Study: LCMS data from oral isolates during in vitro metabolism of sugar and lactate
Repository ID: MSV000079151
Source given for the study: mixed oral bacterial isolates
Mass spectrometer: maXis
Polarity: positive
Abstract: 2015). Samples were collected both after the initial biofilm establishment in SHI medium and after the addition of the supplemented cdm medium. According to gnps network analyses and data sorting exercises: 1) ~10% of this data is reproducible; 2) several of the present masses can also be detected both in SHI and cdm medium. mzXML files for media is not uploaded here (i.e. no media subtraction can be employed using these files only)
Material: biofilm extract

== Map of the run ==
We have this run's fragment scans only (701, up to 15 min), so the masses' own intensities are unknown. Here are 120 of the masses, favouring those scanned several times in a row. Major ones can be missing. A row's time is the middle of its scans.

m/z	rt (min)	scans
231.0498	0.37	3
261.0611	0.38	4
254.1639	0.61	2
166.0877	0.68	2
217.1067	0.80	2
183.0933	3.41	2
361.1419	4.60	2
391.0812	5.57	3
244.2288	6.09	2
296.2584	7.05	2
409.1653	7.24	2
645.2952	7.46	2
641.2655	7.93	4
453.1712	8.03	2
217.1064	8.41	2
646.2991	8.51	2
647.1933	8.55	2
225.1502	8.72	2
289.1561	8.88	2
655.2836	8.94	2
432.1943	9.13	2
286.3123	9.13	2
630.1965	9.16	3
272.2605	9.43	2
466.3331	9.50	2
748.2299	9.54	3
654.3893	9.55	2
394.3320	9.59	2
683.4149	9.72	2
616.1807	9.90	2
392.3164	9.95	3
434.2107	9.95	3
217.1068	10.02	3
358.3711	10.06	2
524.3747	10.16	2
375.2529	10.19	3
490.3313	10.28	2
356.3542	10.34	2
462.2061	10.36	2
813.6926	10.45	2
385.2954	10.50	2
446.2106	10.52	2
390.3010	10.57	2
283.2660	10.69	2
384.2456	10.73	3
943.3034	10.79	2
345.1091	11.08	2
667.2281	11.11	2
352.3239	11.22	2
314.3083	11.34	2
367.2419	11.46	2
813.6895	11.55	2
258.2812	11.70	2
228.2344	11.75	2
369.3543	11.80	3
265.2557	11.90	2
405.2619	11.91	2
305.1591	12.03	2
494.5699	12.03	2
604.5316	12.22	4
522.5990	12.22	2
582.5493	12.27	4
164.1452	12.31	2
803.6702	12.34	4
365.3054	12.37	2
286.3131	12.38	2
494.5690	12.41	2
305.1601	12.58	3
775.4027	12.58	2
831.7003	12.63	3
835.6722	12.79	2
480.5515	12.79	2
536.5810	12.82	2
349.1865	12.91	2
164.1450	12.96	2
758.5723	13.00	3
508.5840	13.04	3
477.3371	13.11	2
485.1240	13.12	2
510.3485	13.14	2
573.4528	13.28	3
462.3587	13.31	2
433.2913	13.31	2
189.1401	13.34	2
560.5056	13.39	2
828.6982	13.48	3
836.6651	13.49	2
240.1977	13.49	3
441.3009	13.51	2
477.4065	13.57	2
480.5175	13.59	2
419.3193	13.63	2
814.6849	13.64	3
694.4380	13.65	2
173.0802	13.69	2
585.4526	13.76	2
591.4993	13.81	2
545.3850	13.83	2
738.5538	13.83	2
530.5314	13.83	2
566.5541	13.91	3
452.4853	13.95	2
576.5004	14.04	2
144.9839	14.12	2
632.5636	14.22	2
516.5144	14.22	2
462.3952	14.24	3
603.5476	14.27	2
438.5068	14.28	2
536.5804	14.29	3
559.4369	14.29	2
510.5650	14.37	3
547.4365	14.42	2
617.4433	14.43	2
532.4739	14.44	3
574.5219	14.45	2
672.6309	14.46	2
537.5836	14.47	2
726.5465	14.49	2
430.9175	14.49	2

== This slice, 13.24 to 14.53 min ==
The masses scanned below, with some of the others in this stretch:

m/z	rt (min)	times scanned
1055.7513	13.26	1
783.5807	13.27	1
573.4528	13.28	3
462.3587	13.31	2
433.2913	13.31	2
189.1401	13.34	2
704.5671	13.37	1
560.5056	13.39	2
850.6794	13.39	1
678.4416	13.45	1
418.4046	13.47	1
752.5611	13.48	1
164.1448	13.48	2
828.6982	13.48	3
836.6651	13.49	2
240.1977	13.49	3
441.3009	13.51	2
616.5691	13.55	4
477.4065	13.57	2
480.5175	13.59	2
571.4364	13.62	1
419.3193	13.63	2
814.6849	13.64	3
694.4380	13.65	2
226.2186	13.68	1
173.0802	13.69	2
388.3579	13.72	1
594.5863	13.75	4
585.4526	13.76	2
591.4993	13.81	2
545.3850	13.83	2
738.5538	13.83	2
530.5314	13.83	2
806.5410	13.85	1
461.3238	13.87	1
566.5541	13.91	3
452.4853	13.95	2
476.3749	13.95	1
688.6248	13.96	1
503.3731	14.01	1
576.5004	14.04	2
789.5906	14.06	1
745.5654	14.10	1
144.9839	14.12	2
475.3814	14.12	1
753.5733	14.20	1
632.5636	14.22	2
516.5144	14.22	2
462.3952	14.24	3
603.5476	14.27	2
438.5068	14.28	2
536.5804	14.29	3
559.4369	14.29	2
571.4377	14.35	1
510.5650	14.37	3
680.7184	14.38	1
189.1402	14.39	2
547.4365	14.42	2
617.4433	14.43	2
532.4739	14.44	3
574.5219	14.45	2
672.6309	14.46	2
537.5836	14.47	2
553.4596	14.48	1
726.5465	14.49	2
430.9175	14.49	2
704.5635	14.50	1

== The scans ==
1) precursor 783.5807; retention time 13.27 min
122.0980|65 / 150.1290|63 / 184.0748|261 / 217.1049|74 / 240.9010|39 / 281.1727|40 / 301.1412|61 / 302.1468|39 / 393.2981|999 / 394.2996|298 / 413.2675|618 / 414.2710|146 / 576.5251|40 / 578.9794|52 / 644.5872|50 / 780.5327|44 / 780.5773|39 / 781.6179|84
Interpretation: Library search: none. No confident formula. Fragments with one fitting formula: 150.1290 C10H16N+, 122.0980 C8H12N+.

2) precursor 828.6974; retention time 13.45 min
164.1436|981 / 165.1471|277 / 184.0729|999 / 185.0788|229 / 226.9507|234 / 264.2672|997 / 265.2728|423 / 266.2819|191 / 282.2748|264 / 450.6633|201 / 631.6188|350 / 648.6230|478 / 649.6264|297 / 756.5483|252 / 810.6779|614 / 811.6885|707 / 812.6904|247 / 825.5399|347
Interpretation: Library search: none. No confident formula. Precursor loses H2O to 810.6779, C6H12O6 to 648.6230. Fragments with one fitting formula: 164.1436 C11H18N+.

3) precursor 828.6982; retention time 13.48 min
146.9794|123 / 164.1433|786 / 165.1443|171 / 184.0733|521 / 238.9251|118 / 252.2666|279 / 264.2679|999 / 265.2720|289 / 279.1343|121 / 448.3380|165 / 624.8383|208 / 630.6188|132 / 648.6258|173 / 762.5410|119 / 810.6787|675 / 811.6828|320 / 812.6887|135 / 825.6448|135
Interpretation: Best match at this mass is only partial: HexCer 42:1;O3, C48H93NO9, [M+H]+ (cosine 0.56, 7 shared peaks). No confident formula. Precursor loses H2O to 810.6787, C6H12O6 to 648.6258.

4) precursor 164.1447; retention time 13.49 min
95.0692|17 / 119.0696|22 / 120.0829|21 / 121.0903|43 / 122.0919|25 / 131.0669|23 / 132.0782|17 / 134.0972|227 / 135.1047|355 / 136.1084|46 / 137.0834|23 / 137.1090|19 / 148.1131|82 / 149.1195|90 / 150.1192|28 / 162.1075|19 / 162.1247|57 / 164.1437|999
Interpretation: Ion C11H18N+, likely [M+H]+ of C11H17N; structure open. A better scan would help confirm this.
Peak formulas, by exact mass:
  164.1437 = precursor
  148.1131 = C10H14N+ (loss of CH4)
  134.0972 = C9H12N+ (loss of C2H6)

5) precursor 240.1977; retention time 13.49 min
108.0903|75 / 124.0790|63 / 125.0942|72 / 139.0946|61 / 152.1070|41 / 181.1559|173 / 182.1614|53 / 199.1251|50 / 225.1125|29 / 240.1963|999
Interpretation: Best ion formula, uncertain: C14H26NO2+. A better scan would help confirm this.

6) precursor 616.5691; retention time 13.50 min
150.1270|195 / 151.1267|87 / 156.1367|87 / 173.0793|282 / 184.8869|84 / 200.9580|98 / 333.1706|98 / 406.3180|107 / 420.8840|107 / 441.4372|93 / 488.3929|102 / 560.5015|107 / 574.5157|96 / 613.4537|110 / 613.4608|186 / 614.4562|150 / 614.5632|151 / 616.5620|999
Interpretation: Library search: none. No confident formula. Precursor loses C3H6 to 574.5157, C4H8 to 560.5015.

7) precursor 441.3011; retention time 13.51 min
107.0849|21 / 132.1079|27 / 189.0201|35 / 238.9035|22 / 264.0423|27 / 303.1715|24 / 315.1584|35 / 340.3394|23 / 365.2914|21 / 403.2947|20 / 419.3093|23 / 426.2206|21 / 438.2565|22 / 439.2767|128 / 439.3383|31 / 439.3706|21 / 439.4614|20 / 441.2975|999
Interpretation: Best ion formula, uncertain: C26H42NaO4+. Another ion of the same compound would help confirm this.

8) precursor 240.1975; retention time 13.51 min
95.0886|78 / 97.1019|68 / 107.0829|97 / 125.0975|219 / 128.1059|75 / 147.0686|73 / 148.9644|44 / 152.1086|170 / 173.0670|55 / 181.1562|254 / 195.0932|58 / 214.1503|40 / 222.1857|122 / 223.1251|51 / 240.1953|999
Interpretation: Best ion formula, uncertain: C14H26NO2+. A better scan would help confirm this.
Peak formulas, by exact mass:
  240.1953 = precursor
  222.1857 = C14H24NO+ (loss of H2O)
  181.1562 = C12H21O+ (loss of C2H5NO)
  128.1059 = C7H14NO+ (loss of C7H12O)
  125.0975 = C8H13O+ (loss of C6H13NO)
  97.1019 = C7H13+ (loss of C7H13NO2)

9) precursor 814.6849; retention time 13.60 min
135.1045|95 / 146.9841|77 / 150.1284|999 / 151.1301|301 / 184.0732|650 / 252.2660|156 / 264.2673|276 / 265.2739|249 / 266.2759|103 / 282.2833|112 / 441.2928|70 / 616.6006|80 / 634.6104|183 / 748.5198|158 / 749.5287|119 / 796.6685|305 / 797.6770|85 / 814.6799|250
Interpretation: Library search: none. No confident formula. Precursor loses H2O to 796.6685, C6H12O6 to 634.6104. Fragments with one fitting formula: 150.1284 C10H16N+.

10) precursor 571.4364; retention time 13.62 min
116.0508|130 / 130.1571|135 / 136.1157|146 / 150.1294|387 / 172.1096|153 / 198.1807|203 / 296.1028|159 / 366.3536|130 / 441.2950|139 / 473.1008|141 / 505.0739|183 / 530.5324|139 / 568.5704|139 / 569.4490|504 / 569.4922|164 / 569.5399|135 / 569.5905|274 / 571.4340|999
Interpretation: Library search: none. No confident formula. Fragments with one fitting formula: 130.1571 C8H20N+.

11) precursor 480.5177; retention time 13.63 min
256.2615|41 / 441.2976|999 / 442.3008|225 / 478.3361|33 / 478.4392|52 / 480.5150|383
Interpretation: Best ion formula, uncertain: C32H66NO+. Some main peaks are unassigned, so the spectrum may be mixed.

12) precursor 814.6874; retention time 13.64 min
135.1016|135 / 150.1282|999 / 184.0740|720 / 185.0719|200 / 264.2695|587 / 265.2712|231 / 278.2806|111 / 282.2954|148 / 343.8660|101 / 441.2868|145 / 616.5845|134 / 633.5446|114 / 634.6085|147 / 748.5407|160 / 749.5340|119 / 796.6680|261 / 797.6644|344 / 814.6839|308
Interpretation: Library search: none. No confident formula. Precursor loses H2O to 796.6680. Fragments with one fitting formula: 150.1282 C10H16N+.

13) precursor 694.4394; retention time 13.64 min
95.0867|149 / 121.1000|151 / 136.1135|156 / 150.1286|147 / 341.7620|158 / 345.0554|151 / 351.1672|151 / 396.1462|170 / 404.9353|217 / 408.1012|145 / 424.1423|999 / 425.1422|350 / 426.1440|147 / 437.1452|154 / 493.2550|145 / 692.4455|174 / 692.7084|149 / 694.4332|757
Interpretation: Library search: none. No confident formula. Fragments with one fitting formula: 150.1286 C10H16N+, 136.1135 C9H14N+, 95.0867 C7H11+.

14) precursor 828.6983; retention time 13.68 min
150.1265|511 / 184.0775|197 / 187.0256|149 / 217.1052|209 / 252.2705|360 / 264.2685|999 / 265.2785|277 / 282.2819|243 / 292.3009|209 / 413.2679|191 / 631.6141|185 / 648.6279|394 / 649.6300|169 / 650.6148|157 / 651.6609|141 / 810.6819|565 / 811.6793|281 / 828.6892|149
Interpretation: Probably HexCer 42:1;O3, C48H93NO9, as [M+H]+.
Peak formulas, by exact mass:
  828.6892 = precursor
  810.6819 = C48H92NO8+ (loss of H2O)
  651.6609 = C43H87O3+ (loss of C5H7NO6)
  650.6148 = C45H80NO+
  648.6279 = C42H82NO3+ (loss of C6H12O6)
  631.6141 = C46H79+
  413.2679 = C26H37O4+
  292.3009 = C20H38N+
  264.2685 = C18H34N+
  252.2705 = C17H34N+
  217.1052 = C10H17O5+
  184.0775 = C12H10NO+
  150.1265 = C10H16N+

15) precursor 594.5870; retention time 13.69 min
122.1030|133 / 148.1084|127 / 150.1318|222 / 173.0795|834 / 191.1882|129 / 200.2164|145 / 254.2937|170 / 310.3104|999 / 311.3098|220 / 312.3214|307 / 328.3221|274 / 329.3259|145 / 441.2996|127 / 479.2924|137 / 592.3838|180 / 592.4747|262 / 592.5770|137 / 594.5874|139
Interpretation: Best ion formula, uncertain: C38H76NO3+. A better scan would help confirm this. Some main peaks are unassigned, so the spectrum may be mixed.

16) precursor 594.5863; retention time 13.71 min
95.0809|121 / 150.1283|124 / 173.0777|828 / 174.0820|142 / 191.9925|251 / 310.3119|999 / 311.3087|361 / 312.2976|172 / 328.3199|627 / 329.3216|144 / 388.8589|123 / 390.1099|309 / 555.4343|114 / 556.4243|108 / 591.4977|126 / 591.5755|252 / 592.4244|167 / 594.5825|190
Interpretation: Best ion formula, uncertain: C38H76NO3+. A better scan would help confirm this. Some main peaks are unassigned, so the spectrum may be mixed.

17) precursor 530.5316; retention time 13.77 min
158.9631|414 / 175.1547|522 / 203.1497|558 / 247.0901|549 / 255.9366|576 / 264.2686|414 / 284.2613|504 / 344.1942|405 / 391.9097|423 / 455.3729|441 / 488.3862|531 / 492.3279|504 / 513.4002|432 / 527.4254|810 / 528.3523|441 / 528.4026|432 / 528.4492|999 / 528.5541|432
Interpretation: Best ion formula, uncertain: C34H69NNaO+. Another ion of the same compound would help confirm this. Some main peaks are unassigned, so the spectrum may be mixed.

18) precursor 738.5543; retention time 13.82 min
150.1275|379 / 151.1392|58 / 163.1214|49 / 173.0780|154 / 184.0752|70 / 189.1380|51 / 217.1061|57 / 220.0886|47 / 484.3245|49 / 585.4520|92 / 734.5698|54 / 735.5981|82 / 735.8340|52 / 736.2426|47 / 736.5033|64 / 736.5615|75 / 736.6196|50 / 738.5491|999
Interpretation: A weak lead: HexCer 34:1;O3, C40H77NO9, [M+Na]+. Another ion of the same compound would help confirm this.
Peak formulas, by exact mass:
  738.5491 = precursor
  585.4520 = C37H61O5+
  184.0752 = C12H10NO+
  173.0780 = C6H14NaO4+
  150.1275 = C10H16N+

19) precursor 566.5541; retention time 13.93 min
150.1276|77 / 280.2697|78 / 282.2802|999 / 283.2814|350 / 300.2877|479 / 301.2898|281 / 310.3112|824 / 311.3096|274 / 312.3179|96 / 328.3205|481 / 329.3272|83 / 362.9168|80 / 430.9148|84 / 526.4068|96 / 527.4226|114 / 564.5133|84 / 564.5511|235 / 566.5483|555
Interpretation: Best ion formula, uncertain: C36H72NO3+.
Peak formulas, by exact mass:
  566.5483 = precursor
  328.3205 = C20H42NO2+
  310.3112 = C20H40NO+
  301.2898 = C22H37+
  300.2877 = C18H38NO2+
  282.2802 = C18H36NO+
  150.1276 = C10H16N+

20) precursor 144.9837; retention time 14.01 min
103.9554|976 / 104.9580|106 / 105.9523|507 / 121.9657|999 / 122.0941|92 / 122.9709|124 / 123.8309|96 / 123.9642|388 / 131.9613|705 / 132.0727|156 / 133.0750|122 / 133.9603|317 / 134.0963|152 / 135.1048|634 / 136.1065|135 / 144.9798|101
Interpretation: Reads as inorganic or metal-containing ion.

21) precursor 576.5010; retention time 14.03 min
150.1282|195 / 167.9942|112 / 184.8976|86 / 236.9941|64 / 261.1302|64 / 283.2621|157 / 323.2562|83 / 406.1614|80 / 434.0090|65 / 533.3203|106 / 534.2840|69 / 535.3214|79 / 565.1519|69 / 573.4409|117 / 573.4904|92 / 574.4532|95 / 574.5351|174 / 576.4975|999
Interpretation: Best ion formula, uncertain: C34H67NNaO4+. Another ion of the same compound would help confirm this.

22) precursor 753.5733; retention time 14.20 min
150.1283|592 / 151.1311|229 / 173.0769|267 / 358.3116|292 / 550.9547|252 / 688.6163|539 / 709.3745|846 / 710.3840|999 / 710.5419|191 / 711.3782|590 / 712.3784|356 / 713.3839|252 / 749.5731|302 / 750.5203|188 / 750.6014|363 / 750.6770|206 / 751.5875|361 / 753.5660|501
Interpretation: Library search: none. No confident formula. Fragments with one fitting formula: 150.1283 C10H16N+.

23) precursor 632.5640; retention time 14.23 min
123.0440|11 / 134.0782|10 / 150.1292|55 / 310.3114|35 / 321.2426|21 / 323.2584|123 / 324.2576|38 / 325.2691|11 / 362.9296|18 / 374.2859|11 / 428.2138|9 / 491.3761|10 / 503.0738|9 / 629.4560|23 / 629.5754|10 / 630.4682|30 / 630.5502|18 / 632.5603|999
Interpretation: Probably Cer 38:1;O3, C38H75NO4, as [M+Na]+. Another ion of the same compound would help confirm this.
Peak formulas, by exact mass:
  632.5603 = precursor
  310.3114 = C20H40NO+
  150.1292 = C10H16N+
  123.0440 = C7H7O2+

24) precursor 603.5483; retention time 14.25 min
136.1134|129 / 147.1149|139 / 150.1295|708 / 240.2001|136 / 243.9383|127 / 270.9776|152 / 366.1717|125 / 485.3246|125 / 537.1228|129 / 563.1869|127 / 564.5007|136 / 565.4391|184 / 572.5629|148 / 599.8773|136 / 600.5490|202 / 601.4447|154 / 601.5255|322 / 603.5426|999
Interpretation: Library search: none. No confident formula. Fragments with one fitting formula: 136.1134 C9H14N+.

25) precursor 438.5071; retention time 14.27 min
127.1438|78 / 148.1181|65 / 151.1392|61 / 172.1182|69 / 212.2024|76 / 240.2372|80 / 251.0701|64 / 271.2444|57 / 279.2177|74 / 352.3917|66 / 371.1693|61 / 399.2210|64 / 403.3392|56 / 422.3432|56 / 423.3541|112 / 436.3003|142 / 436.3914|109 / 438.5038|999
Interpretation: Best ion formula, uncertain: C30H64N+. A better scan would help confirm this.

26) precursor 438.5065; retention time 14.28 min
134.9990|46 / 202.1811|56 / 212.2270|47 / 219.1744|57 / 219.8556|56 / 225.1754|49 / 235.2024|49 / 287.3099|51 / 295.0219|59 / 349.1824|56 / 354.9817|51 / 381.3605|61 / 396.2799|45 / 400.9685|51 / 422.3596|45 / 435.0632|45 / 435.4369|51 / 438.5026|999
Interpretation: Best ion formula, uncertain: C30H64N+. A better scan would help confirm this.

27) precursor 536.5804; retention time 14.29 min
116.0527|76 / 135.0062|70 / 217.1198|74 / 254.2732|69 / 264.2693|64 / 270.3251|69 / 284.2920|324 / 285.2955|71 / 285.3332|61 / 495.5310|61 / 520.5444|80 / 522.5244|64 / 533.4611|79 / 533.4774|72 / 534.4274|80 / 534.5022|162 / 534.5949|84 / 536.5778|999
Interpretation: Best ion formula, uncertain: C36H74NO+. A better scan would help confirm this.

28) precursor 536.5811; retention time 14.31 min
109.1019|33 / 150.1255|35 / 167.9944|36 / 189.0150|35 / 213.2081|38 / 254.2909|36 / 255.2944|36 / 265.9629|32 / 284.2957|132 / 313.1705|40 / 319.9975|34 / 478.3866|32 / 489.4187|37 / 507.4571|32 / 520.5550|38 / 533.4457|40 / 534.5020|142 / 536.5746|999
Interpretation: Best ion formula, uncertain: C36H74NO+. A better scan would help confirm this.

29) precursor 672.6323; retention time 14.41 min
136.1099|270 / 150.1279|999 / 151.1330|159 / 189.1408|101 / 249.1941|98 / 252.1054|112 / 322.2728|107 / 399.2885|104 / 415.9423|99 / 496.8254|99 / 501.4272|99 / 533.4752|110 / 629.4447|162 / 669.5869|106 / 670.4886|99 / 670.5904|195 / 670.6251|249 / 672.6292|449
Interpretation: A weak lead: Cer 42:1;O2, C42H83NO3, [M+Na]+. Another ion of the same compound would help confirm this.
Peak formulas, by exact mass:
  672.6292 = precursor
  501.4272 = C31H58NaO3+ (loss of C11H25N)
  150.1279 = C10H16N+

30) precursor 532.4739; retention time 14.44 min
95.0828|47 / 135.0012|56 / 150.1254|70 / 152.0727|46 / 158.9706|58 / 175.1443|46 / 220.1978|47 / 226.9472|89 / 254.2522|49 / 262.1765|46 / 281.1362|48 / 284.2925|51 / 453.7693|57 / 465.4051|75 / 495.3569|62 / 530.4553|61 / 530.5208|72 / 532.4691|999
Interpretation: Best ion formula, uncertain: C32H63NNaO3+. Another ion of the same compound would help confirm this.

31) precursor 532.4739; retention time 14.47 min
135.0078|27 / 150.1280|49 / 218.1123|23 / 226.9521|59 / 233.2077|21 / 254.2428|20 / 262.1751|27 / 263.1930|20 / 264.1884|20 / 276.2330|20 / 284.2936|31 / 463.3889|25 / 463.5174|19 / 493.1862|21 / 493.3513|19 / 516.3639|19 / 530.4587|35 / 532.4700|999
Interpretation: Best ion formula, uncertain: C32H63NNaO3+. Another ion of the same compound would help confirm this.

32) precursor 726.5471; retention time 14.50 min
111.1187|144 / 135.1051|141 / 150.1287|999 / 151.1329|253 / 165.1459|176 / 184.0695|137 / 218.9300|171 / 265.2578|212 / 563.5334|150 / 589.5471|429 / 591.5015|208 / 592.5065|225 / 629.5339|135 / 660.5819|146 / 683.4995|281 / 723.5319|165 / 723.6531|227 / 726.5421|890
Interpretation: Best ion formula, uncertain: C39H78NNaO7P+. Class: Glycerophospholipids. Another ion of the same compound would help confirm this.
Peak formulas, by exact mass:
  726.5421 = precursor
  683.4995 = C37H73NaO7P+ (loss of C2H5N)
  150.1287 = C10H16N+

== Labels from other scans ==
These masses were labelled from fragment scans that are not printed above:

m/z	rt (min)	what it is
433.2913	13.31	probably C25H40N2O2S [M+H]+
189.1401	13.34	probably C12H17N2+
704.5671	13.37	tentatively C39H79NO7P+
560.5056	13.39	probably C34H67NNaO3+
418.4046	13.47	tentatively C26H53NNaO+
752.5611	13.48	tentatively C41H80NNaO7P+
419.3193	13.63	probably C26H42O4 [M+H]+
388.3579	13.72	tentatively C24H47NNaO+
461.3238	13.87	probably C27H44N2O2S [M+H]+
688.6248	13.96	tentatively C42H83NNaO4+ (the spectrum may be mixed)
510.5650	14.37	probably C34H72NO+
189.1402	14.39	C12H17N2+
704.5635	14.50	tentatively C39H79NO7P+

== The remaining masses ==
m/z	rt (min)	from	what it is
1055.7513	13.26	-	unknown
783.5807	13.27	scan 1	unknown
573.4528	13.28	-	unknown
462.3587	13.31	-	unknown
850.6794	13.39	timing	probably [M+Na]+ of the molecule that gives 828.6982 (likely HexCer 42:1;O3)
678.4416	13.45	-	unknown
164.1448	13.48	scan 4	probably C11H17N [M+H]+
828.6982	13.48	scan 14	likely HexCer 42:1;O3, C48H93NO9 [M+H]+
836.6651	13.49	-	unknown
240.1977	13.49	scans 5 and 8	tentatively C14H26NO2+
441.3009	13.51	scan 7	tentatively C26H42NaO4+
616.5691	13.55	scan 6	unknown
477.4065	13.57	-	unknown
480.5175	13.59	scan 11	tentatively C32H66NO+ (the spectrum may be mixed)
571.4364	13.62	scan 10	unknown
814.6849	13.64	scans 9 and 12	unknown
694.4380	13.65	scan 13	unknown
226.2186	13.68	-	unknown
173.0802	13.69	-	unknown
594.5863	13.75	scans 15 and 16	tentatively C38H76NO3+ (the spectrum may be mixed)
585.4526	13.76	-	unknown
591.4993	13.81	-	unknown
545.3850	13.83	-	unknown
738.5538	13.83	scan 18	tentatively HexCer 34:1;O3, C40H77NO9 [M+Na]+
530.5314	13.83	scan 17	tentatively C34H69NNaO+ (the spectrum may be mixed)
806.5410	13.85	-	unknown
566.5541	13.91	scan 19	tentatively C36H72NO3+
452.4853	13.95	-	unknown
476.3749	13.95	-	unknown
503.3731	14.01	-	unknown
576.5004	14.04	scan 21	tentatively C34H67NNaO4+
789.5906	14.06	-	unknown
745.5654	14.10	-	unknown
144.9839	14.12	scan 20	probably an inorganic or metal-containing ion
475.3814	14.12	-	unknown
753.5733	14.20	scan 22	unknown
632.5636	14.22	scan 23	likely Cer 38:1;O3, C38H75NO4 [M+Na]+
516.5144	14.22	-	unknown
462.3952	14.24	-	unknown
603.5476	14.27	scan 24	unknown
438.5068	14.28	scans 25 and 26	tentatively C30H64N+
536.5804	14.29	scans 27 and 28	tentatively C36H74NO+
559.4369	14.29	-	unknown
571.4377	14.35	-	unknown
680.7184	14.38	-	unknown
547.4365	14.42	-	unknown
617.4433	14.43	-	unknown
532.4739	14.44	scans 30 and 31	tentatively C32H63NNaO3+
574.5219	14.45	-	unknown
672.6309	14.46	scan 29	tentatively Cer 42:1;O2, C42H83NO3 [M+Na]+
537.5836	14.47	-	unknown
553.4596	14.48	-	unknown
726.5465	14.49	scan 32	tentatively C39H78NNaO7P+
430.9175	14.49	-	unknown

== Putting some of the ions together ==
- At 13.48 min, 2 masses probably come from one molecule, likely HexCer 42:1;O3 (C48H93NO9): 828.6982 [M+H]+ and 850.6794 [M+Na]+.